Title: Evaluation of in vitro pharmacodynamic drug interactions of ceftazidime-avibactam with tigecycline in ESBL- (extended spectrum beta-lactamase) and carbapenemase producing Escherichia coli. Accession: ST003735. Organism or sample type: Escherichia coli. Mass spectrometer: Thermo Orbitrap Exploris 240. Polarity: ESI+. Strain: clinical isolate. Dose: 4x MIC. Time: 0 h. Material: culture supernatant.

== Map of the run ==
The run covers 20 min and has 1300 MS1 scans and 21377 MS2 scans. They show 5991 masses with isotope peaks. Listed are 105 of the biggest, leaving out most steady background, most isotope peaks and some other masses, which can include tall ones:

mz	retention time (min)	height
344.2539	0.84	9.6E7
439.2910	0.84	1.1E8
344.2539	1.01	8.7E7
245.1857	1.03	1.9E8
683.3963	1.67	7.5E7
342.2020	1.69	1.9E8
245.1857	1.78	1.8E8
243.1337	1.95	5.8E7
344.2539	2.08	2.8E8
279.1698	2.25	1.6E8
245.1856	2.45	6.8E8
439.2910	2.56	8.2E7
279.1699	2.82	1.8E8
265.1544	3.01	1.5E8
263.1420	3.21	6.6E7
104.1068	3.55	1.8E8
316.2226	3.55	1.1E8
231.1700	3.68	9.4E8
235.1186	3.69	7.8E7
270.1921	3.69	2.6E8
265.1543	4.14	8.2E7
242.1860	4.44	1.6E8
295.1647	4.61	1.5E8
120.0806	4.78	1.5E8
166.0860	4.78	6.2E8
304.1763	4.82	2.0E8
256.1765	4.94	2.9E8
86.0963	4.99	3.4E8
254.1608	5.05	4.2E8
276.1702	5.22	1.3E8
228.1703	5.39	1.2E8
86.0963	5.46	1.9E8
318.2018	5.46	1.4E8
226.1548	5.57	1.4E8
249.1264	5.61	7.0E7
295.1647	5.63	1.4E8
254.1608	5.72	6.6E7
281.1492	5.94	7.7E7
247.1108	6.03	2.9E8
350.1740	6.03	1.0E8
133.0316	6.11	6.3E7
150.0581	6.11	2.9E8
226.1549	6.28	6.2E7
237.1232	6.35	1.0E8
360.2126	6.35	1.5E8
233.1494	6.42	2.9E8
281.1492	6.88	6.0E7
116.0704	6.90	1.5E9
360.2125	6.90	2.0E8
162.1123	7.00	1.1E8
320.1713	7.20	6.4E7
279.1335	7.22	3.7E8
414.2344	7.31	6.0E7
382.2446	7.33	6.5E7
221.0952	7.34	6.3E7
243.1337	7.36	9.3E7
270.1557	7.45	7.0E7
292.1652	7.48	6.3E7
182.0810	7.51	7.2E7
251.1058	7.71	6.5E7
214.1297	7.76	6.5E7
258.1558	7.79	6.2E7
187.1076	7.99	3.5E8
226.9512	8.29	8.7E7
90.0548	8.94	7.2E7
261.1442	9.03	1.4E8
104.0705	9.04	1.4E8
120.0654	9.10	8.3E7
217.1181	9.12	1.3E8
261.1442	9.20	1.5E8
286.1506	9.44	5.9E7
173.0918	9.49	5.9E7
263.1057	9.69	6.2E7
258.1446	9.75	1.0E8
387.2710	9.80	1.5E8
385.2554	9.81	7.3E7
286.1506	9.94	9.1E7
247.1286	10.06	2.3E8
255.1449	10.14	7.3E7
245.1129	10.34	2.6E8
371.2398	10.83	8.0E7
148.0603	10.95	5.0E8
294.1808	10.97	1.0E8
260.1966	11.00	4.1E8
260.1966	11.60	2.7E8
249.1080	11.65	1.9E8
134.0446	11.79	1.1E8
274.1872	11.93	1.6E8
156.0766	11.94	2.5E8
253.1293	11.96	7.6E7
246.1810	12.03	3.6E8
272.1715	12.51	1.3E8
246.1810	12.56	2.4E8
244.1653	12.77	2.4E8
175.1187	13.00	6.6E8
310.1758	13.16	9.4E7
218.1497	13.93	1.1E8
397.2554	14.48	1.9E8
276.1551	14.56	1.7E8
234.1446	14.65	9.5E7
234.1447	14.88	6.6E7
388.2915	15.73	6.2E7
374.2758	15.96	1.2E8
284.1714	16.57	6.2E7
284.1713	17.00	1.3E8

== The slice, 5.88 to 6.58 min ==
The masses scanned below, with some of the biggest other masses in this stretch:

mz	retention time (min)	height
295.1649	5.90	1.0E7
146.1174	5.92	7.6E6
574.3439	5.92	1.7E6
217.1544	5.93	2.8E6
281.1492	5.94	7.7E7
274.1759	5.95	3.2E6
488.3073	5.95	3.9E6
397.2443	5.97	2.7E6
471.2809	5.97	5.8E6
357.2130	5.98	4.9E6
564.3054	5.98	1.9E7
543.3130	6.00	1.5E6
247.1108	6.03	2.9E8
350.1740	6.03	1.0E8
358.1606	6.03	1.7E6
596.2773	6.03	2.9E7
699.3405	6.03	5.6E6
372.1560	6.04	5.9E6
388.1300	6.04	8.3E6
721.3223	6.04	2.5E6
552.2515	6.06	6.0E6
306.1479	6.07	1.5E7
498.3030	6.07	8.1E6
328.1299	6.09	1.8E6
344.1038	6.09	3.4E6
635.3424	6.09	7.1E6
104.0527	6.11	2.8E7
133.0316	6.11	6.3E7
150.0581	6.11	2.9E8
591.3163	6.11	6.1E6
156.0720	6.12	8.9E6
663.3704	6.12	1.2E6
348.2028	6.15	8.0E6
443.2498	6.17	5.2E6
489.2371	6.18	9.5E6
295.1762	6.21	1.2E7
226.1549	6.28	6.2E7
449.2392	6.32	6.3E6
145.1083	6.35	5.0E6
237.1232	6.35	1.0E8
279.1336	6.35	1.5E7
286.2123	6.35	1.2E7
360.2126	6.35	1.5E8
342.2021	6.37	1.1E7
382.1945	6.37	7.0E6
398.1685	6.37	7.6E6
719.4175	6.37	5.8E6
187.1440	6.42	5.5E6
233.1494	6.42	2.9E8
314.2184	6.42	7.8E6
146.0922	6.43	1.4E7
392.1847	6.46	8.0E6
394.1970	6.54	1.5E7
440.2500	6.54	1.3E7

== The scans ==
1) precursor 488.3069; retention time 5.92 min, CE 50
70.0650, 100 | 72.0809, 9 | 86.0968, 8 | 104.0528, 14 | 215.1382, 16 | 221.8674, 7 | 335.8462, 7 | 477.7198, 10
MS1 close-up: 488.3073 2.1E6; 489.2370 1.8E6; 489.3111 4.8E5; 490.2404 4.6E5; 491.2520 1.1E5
The ion is C22H42N5O7+. This ion alone may not settle the call. (p = 0.97).
Peak assignments: 70.0650 = C4H8N+ | 72.0809 = C4H10N+ | 86.0968 = C5H12N+ | 215.1382 = C10H19N2O3+

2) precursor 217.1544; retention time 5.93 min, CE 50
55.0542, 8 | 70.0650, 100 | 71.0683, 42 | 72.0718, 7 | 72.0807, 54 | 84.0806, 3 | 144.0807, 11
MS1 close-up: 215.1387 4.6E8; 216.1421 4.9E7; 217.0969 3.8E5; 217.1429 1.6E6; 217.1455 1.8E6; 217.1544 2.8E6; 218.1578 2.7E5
The ion is C10H21N2O3+. (p = 0.99). Likely class: Carboxylic acids and derivatives.
Peak assignments: 55.0542 = C4H7+ | 70.0650 = C4H8N+ | 72.0807 = C4H10N+

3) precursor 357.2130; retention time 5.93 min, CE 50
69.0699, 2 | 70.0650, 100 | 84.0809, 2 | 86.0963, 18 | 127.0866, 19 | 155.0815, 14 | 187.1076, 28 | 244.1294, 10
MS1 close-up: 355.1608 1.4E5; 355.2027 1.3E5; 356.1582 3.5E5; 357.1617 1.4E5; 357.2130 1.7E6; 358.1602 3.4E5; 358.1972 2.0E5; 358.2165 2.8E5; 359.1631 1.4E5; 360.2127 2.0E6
Ion C16H29N4O5+, likely [M+H]+ of C16H28N4O5; structure open. (p = 1.00).
Chance of each structure for C16H28N4O5 [M+H]+: CCC(C)C(N)C(=O)NCC(=O)N1CCCC1C(=O)NC(C)C(=O)O (in silico) (0.20) | something else (0.80)
Peak assignments: 70.0650 = C4H8N+ | 86.0963 = C5H12N+ | 127.0866 = C6H11N2O+ | 155.0815 = C7H11N2O2+ | 187.1076 = C8H15N2O3+ | 244.1294 = C10H18N3O4+

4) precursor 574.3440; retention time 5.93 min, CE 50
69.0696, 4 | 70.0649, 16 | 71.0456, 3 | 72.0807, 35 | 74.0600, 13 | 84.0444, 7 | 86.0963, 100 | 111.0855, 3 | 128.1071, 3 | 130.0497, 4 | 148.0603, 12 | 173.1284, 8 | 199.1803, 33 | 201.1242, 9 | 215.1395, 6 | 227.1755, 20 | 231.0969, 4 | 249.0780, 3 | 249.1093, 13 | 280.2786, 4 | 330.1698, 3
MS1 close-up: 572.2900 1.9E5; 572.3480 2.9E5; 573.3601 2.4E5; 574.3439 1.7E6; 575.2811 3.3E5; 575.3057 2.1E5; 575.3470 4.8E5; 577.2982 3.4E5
The ion is C26H48N5O9+. (p = 0.99).
Peak assignments: 70.0649 = C4H8N+ | 72.0807 = C4H10N+ | 74.0600 = C3H8NO+ | 84.0444 = C4H6NO+ | 86.0963 = C5H12N+ | 148.0603 = C5H10NO4+ | 173.1284 = C8H17N2O2+ | 199.1803 = C11H23N2O+ | 201.1242 = C9H17N2O3+ | 215.1395 = C10H19N2O3+ | 227.1755 = C12H23N2O2+

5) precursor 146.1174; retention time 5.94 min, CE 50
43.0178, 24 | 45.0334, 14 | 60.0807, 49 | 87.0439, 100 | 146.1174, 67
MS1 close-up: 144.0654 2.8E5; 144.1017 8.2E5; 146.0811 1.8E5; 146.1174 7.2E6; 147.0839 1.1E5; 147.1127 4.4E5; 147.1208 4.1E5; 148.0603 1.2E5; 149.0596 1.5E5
The ion is C7H16NO2+. (p = 1.00).
Peak assignments: 43.0178 = C2H3O+ | 45.0334 = C2H5O+ | 60.0807 = C3H10N+ | 87.0439 = C4H7O2+ | 146.1174 = precursor

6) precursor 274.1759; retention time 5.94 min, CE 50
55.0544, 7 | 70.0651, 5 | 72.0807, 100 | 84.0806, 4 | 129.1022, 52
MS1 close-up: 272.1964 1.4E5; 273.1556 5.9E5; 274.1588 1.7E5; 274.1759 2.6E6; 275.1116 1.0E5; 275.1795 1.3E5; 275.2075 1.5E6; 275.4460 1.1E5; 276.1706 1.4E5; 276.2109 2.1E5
Ion C12H24N3O4+, likely [M+H]+ of C12H23N3O4; structure open. (p = 0.99).
Peak assignments: 55.0544 = C4H7+ | 70.0651 = C4H8N+ | 72.0807 = C4H10N+ | 129.1022 = C6H13N2O+

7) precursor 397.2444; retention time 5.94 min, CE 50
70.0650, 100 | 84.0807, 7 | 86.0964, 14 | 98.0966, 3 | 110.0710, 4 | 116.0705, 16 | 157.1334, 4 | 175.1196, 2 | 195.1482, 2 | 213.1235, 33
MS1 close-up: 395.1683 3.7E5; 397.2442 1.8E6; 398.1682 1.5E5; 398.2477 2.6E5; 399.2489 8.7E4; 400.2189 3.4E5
Ion C19H33N4O5+, likely [M+H]+ of C19H32N4O5; structure open. (p = 0.99).
Chance of each structure for C19H32N4O5 [M+H]+: CC(C)CC(N)C(=O)NC(C)C(=O)N1CCCC1C(=O)N1CCCC1C(=O)O (in silico) (0.05) | CC(C)CC(NC(=O)C(C)N)C(=O)N1CCCC1C(=O)N1CCCC1C(=O)O (in silico) (0.04) | CCC(C)C(NC(=O)C(C)N)C(=O)N1CCCC1C(=O)N1CCCC1C(=O)O (in silico) (0.04) | CCC(C)C(N)C(=O)NC(C)C(=O)N1CCCC1C(=O)N1CCCC1C(=O)O (in silico) (0.03) | something else (0.84)
Peak assignments: 70.0650 = C4H8N+ | 84.0807 = C5H10N+ | 86.0964 = C5H12N+ | 116.0705 = C5H10NO2+ | 157.1334 = C8H17N2O+ | 213.1235 = C10H17N2O3+

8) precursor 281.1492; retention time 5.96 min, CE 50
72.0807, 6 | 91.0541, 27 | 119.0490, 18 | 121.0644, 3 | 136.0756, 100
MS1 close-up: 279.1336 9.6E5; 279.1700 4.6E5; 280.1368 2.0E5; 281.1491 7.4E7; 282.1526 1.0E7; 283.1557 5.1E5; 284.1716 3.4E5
[M+H]+, C14H20N2O4, O=C(NC(C(=O)O)C(C)C)C(N)Cc1ccc(O)cc1, Tyrosyl-Valine [level 2].
Peak assignments: 72.0807 = C4H10N+ valine immonium | 91.0541 = C7H7+ benzyl/tropylium | 119.0490 = C8H7O+ | 121.0644 = C8H9O+ | 136.0756 = C8H10NO+ tyrosine immonium

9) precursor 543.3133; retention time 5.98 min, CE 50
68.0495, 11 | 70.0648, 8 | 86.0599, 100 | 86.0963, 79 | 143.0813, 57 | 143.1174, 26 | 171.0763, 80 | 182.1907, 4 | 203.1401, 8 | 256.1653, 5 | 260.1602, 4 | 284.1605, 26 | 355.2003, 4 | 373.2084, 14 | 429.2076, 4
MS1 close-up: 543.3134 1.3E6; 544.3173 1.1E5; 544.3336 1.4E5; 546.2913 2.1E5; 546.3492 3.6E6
Ion C24H43N6O8+, likely [M+H]+ of C24H42N6O8; structure open. (p = 0.99). Likely class: Carboxylic acids and derivatives.
Peak assignments: 68.0495 = C4H6N+ | 70.0648 = C4H8N+ | 86.0599 = C4H8NO+ | 86.0963 = C5H12N+ | 143.0813 = C6H11N2O2+ | 143.1174 = C7H15N2O+ | 171.0763 = C7H11N2O3+ | 182.1907 = C12H24N+ | 256.1653 = C12H22N3O3+ | 260.1602 = C11H22N3O4+ | 284.1605 = C13H22N3O4+ | 355.2003 = C21H27N2O3+ | 373.2084 = C16H29N4O6+

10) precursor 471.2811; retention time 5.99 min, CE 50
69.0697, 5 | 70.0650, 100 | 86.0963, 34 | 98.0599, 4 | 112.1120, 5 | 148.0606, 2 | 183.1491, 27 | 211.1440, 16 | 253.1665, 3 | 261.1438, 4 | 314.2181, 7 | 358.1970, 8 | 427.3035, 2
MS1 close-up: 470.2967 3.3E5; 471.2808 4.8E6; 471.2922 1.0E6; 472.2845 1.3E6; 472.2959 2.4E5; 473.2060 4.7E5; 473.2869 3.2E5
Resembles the [M+H]+ spectrum of diprotin A (CCC(C)C(N)C(=O)N1CCCC1C(=O)NC(C(=O)O)C(C)CC, m/z 342.2387); the precursor differs by +C5H7NO3. Ion C22H39N4O7+, neutral C22H38N4O7. The link is tentative.
Peak assignments: 69.0697 = C5H9+ | 70.0650 = C4H8N+ | 86.0963 = C5H12N+ | 98.0599 = C5H8NO+ | 183.1491 = C10H19N2O+ | 211.1440 = C11H19N2O2+ | 261.1438 = C11H21N2O5+ | 358.1970 = C16H28N3O6+

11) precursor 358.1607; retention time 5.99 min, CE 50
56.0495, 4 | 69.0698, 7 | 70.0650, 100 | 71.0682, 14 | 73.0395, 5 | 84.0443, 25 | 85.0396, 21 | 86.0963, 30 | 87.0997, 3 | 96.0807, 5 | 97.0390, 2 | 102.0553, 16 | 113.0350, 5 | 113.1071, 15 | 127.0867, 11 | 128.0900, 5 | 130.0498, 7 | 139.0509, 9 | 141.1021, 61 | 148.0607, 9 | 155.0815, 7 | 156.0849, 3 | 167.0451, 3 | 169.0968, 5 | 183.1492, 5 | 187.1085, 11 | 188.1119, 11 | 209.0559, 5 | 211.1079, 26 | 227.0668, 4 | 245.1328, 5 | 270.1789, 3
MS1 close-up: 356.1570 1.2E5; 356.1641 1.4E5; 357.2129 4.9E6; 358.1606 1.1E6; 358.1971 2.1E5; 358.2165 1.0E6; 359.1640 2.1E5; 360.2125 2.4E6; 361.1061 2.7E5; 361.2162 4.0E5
Ion formula probably C15H24N3O7+. (p = 0.73) The spectrum may be mixed.
Peak assignments: 56.0495 = C3H6N+ | 69.0698 = C5H9+ | 70.0650 = C4H8N+ | 73.0395 = C2H5N2O+ | 84.0443 = C4H6NO+ | 85.0396 = C3H5N2O+ | 86.0963 = C5H12N+ | 96.0807 = C6H10N+ | 102.0553 = C4H8NO2+ | 113.0350 = C4H5N2O2+ | 113.1071 = C6H13N2+ | 127.0867 = C6H11N2O+ | 130.0498 = C5H8NO3+ | 139.0509 = C6H7N2O2+ | 141.1021 = C7H13N2O+ | 148.0607 = C5H10NO4+ | 155.0815 = C7H11N2O2+ | 169.0968 = C8H13N2O2+ | 183.1492 = C10H19N2O+ | 187.1085 = C8H15N2O3+ | 209.0559 = C9H9N2O4+ | 211.1079 = C10H15N2O3+

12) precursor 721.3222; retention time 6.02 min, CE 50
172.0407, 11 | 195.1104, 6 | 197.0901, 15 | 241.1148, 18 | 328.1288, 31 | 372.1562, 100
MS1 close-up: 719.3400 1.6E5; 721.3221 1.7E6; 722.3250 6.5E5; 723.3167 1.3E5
The ion is C28H54N6NaO10S2+. (p = 0.98).
Peak assignments: 172.0407 = C5H11NNaO2S+ | 195.1104 = C8H16N2NaO2+ | 197.0901 = C7H14N2NaO3+

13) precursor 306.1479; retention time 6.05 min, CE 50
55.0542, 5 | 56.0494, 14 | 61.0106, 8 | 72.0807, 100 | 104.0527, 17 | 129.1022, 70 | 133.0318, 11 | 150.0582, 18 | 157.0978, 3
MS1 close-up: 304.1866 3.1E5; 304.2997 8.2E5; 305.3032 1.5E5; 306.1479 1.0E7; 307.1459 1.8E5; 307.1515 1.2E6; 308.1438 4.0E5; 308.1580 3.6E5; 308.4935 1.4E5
Ion C12H24N3O4S+, likely [M+H]+ of C12H23N3O4S; structure open. (p = 0.99).
Chance of each structure for C12H23N3O4S [M+H]+: Val-Gly-Met, CSCCC(NC(=O)CNC(=O)C(N)C(C)C)C(=O)O (0.23) | Gly-Val-Met, CSCCC(NC(=O)C(NC(=O)CN)C(C)C)C(=O)O (0.10) | something else (0.67)
Peak assignments: 55.0542 = C4H7+ | 56.0494 = C3H6N+ | 61.0106 = C2H5S+ | 72.0807 = C4H10N+ | 104.0527 = C4H10NS+ | 129.1022 = C6H13N2O+ | 133.0318 = C5H9O2S+ | 150.0582 = C5H12NO2S+

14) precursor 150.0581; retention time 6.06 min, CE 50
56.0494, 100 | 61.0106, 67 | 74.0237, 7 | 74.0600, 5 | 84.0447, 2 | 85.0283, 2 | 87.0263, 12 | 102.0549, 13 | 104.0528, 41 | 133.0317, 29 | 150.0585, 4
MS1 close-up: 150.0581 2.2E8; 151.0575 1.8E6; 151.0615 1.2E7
[M+H]+ of Methionine (C5H11NO2S); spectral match. C(CC(N)C(=O)O)SC.
Peak assignments: 56.0494 = C3H6N+ | 61.0106 = C2H5S+ | 74.0237 = C2H4NO2+ | 74.0600 = C3H8NO+ | 84.0447 = C4H6NO+ | 85.0283 = C4H5O2+ | 87.0263 = C4H7S+ | 102.0549 = C4H8NO2+ | 104.0528 = C4H10NS+ | 133.0317 = C5H9O2S+ | 150.0585 = precursor

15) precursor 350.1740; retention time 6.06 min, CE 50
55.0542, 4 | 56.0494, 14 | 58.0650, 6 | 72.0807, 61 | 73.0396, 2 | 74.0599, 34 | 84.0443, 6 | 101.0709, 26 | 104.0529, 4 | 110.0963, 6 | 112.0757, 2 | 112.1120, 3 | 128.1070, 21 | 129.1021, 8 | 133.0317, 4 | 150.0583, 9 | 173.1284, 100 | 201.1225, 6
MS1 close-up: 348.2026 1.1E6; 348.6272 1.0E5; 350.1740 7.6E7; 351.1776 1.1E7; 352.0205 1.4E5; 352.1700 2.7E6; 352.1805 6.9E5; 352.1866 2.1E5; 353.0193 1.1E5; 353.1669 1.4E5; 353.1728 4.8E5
Tentatively Thr-Val-Met, CSCCC(NC(=O)C(NC(=O)C(N)C(C)O)C(C)C)C(=O)O or a related isomer (C14H27N3O5S, [M+H]+). (p = 0.68).
Peak assignments: 55.0542 = C4H7+ | 56.0494 = C3H6N+ | 58.0650 = C3H8N+ | 72.0807 = C4H10N+ | 74.0599 = C3H8NO+ | 84.0443 = C4H6NO+ | 101.0709 = C4H9N2O+ | 104.0529 = C4H10NS+ | 110.0963 = C7H12N+ | 128.1070 = C7H14NO+ | 129.1021 = C6H13N2O+ | 133.0317 = C5H9O2S+ | 150.0583 = C5H12NO2S+ | 173.1284 = C8H17N2O2+ | 201.1225 = C9H17N2O3+

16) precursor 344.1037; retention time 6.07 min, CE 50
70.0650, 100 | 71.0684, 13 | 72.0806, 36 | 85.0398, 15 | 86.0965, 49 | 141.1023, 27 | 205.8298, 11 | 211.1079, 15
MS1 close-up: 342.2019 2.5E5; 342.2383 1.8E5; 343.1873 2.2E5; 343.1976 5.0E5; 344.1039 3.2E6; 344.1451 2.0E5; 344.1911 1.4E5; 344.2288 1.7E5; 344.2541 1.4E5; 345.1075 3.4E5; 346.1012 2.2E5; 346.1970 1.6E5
Appears at about the same time as scan 13, and the two masses fit one molecule, C12H23N3O4S, as [M+H]+ there and [M+K]+ here. That would make the ion C12H23KN3O4S+.
Peak assignments: 70.0650 = C4H8N+ | 72.0806 = C4H10N+ | 85.0398 = C3H5N2O+ | 86.0965 = C5H12N+ | 141.1023 = C7H13N2O+ | 211.1079 = C10H15N2O3+

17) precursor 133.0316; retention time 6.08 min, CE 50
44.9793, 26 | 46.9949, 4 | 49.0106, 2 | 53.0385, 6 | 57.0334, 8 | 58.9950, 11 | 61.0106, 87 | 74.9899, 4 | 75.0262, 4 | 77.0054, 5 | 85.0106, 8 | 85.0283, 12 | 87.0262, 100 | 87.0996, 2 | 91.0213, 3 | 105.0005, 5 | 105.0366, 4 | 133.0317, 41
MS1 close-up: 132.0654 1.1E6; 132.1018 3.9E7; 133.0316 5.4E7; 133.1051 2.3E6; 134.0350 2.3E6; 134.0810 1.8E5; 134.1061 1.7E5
Appears at about the same time as scan 14, and the two masses fit one molecule, C5H11NO2S, as [M+H]+ there and [M+H-NH3]+ here. The ion is then C5H9O2S+.
Peak assignments: 44.9793 = CHS+ | 53.0385 = C4H5+ | 57.0334 = C3H5O+ | 58.9950 = C2H3S+ | 61.0106 = C2H5S+ | 74.9899 = C2H3OS+ | 77.0054 = C2H5OS+ | 85.0106 = C4H5S+ | 85.0283 = C4H5O2+ | 87.0262 = C4H7S+ | 105.0005 = C3H5O2S+ | 133.0317 = precursor

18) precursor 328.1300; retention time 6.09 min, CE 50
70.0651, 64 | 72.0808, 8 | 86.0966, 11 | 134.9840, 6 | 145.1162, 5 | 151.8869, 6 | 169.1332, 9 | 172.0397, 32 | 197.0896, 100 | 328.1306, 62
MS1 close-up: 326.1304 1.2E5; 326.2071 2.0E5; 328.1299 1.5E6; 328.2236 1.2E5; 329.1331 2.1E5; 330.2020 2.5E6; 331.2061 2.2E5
Comes out with scan 13, and together they fit one molecule, C12H23N3O4S, as [M+H]+ there and [M+Na]+ here. That would make the ion C12H23N3NaO4S+.
Chance of each structure for C12H23N3O4S [M+Na]+: Gly-Val-Met, CSCCC(NC(=O)C(NC(=O)CN)C(C)C)C(=O)O (0.14) | Val-Gly-Met, CSCCC(NC(=O)CNC(=O)C(N)C(C)C)C(=O)O (0.03) | something else (0.83)
Peak assignments: 70.0651 = C4H8N+ | 72.0808 = C4H10N+ | 86.0966 = C5H12N+ | 169.1332 = C9H17N2O+ | 197.0896 = C7H14N2NaO3+ | 328.1306 = precursor

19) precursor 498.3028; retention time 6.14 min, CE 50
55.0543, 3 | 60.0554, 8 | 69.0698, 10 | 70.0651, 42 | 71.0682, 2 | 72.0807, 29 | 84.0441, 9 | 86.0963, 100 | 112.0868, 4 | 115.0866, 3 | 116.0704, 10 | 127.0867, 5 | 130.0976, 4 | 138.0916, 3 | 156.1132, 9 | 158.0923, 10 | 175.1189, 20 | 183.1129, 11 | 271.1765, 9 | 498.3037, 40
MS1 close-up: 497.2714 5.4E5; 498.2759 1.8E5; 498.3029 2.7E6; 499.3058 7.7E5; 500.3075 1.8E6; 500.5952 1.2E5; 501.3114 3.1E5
The ion is C22H40N7O6+. (p = 0.97).
Peak assignments: 69.0698 = C5H9+ | 70.0651 = C4H8N+ | 72.0807 = C4H10N+ | 84.0441 = C4H6NO+ | 86.0963 = C5H12N+ | 116.0704 = C5H10NO2+ | 127.0867 = C6H11N2O+ | 156.1132 = C7H14N3O+ | 158.0923 = C6H12N3O2+ | 175.1189 = C6H15N4O2+ | 183.1129 = C9H15N2O2+ | 271.1765 = C12H23N4O3+ | 498.3037 = precursor

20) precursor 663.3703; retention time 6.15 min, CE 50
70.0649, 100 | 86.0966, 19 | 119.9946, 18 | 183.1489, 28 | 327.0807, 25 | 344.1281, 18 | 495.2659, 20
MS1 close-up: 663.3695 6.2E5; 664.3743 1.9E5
By mass alone: 86.0966 C5H12N+, 70.0649 C4H8N+. Often a marker: 86.0966 (leucine or isoleucine immonium), 70.0649 (proline immonium); isomers are possible.

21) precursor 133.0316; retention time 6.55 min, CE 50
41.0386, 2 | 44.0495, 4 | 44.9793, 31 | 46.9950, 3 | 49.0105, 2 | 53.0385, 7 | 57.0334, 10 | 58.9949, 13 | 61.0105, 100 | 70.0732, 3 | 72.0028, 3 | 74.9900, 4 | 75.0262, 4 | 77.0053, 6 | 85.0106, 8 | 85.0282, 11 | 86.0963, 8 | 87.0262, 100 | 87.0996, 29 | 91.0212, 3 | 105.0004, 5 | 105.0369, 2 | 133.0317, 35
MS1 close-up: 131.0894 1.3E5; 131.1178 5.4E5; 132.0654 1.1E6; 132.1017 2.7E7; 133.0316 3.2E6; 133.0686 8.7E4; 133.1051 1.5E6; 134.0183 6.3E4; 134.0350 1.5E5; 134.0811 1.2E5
This mass peaks at the same time as that of scan 14, and the two masses fit one molecule, C5H11NO2S, as [M+H]+ there and [M+H-NH3]+ here. So this ion is probably C5H9O2S+.
Chance of each structure for C5H8O2S [M+H]+: 3-methylsulfanyloxolan-2-one, CSC1CCOC1=O (0.19) | something else (0.81)
Peak assignments: 44.9793 = CHS+ | 53.0385 = C4H5+ | 57.0334 = C3H5O+ | 58.9949 = C2H3S+ | 61.0105 = C2H5S+ | 74.9900 = C2H3OS+ | 77.0053 = C2H5OS+ | 85.0106 = C4H5S+ | 85.0282 = C4H5O2+ | 87.0262 = C4H7S+ | 105.0004 = C3H5O2S+ | 133.0317 = precursor

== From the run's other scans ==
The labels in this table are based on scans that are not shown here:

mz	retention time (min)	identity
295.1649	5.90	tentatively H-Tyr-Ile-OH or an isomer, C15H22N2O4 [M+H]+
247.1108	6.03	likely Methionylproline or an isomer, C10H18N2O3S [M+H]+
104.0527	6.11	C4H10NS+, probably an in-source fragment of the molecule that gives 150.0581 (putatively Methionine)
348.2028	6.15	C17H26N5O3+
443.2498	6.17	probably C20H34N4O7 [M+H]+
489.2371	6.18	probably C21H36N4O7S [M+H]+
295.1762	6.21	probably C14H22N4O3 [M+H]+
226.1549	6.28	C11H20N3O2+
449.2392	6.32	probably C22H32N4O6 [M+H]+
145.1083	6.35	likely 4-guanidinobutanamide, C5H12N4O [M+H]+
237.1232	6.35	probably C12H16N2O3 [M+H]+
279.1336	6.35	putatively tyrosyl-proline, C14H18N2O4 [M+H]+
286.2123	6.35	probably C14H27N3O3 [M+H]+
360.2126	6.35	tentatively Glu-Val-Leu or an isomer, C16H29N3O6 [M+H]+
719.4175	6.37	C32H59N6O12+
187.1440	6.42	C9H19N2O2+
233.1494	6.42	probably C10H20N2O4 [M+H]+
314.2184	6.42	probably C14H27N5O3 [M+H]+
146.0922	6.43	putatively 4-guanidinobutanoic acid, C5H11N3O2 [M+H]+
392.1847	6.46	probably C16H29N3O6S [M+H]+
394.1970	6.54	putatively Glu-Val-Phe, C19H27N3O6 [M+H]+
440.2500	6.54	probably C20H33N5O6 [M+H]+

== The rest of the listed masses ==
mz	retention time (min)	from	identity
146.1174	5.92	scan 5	C7H16NO2+
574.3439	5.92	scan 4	C26H48N5O9+
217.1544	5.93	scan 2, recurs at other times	C10H21N2O3+ (perhaps background, or a peak's tail)
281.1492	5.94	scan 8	putatively Tyrosyl-Valine, C14H20N2O4 [M+H]+
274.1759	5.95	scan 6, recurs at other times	probably C12H23N3O4 [M+H]+ (perhaps background, or a peak's tail)
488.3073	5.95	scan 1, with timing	probably [M+NH4]+ of the molecule that gives 471.2809 (C22H38N4O7)
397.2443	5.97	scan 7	probably C19H32N4O5 [M+H]+
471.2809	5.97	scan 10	probably C22H38N4O7 [M+H]+
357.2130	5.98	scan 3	probably C16H28N4O5 [M+H]+
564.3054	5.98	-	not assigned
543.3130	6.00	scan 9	probably C24H42N6O8 [M+H]+
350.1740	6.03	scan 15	tentatively Thr-Val-Met or an isomer, C14H27N3O5S [M+H]+
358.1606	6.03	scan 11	tentatively C15H24N3O7+ (the spectrum may be mixed)
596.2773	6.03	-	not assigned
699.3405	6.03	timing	probably [2M+H]+ of the molecule that gives 350.1740 (tentatively Thr-Val-Met or an isomer)
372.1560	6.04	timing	probably [M+Na]+ of the molecule that gives 350.1740 (tentatively Thr-Val-Met or an isomer)
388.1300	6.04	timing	probably [M+K]+ of the molecule that gives 350.1740 (tentatively Thr-Val-Met or an isomer)
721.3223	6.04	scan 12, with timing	probably [2M+Na]+ of the molecule that gives 350.1740 (tentatively Thr-Val-Met or an isomer)
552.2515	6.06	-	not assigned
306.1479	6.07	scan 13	probably C12H23N3O4S [M+H]+
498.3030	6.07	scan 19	C22H40N7O6+
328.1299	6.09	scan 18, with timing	probably [M+Na]+ of the molecule that gives 306.1479 (C12H23N3O4S)
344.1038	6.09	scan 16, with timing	probably [M+K]+ of the molecule that gives 306.1479 (C12H23N3O4S)
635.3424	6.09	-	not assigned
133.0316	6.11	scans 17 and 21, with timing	probably [M+H-NH3]+ of the molecule that gives 150.0581 (putatively Methionine)
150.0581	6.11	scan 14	putatively Methionine, C5H11NO2S [M+H]+
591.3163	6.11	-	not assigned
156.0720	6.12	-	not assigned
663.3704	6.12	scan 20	not assigned
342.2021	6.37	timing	probably [M+H-H2O]+ of the molecule that gives 360.2126 (tentatively Glu-Val-Leu or an isomer)
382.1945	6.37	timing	probably [M+Na]+ of the molecule that gives 360.2126 (tentatively Glu-Val-Leu or an isomer)
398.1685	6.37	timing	probably [M+K]+ of the molecule that gives 360.2126 (tentatively Glu-Val-Leu or an isomer)

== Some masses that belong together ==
- At 5.97 min, 2 masses probably come from one molecule, C22H38N4O7: 471.2809 [M+H]+ and 488.3073 [M+NH4]+.
- At 6.03 min, 5 masses probably come from one molecule, tentatively Thr-Val-Met or an isomer (C14H27N3O5S): 350.1740 [M+H]+, 372.1560 [M+Na]+, 388.1300 [M+K]+, 699.3405 [2M+H]+ and 721.3223 [2M+Na]+.
- At 6.07 min, 3 masses probably come from one molecule, C12H23N3O4S: 306.1479 [M+H]+, 328.1299 [M+Na]+ and 344.1038 [M+K]+.
- At 6.11 min, 3 masses probably come from one molecule, putatively Methionine (C5H11NO2S): 150.0581 [M+H]+, 133.0316 [M+H-NH3]+ and 104.0527 fragment.
- At 6.35 min, 4 masses probably come from one molecule, tentatively Glu-Val-Leu or an isomer (C16H29N3O6): 360.2126 [M+H]+, 382.1945 [M+Na]+, 398.1685 [M+K]+ and 342.2021 [M+H-H2O]+.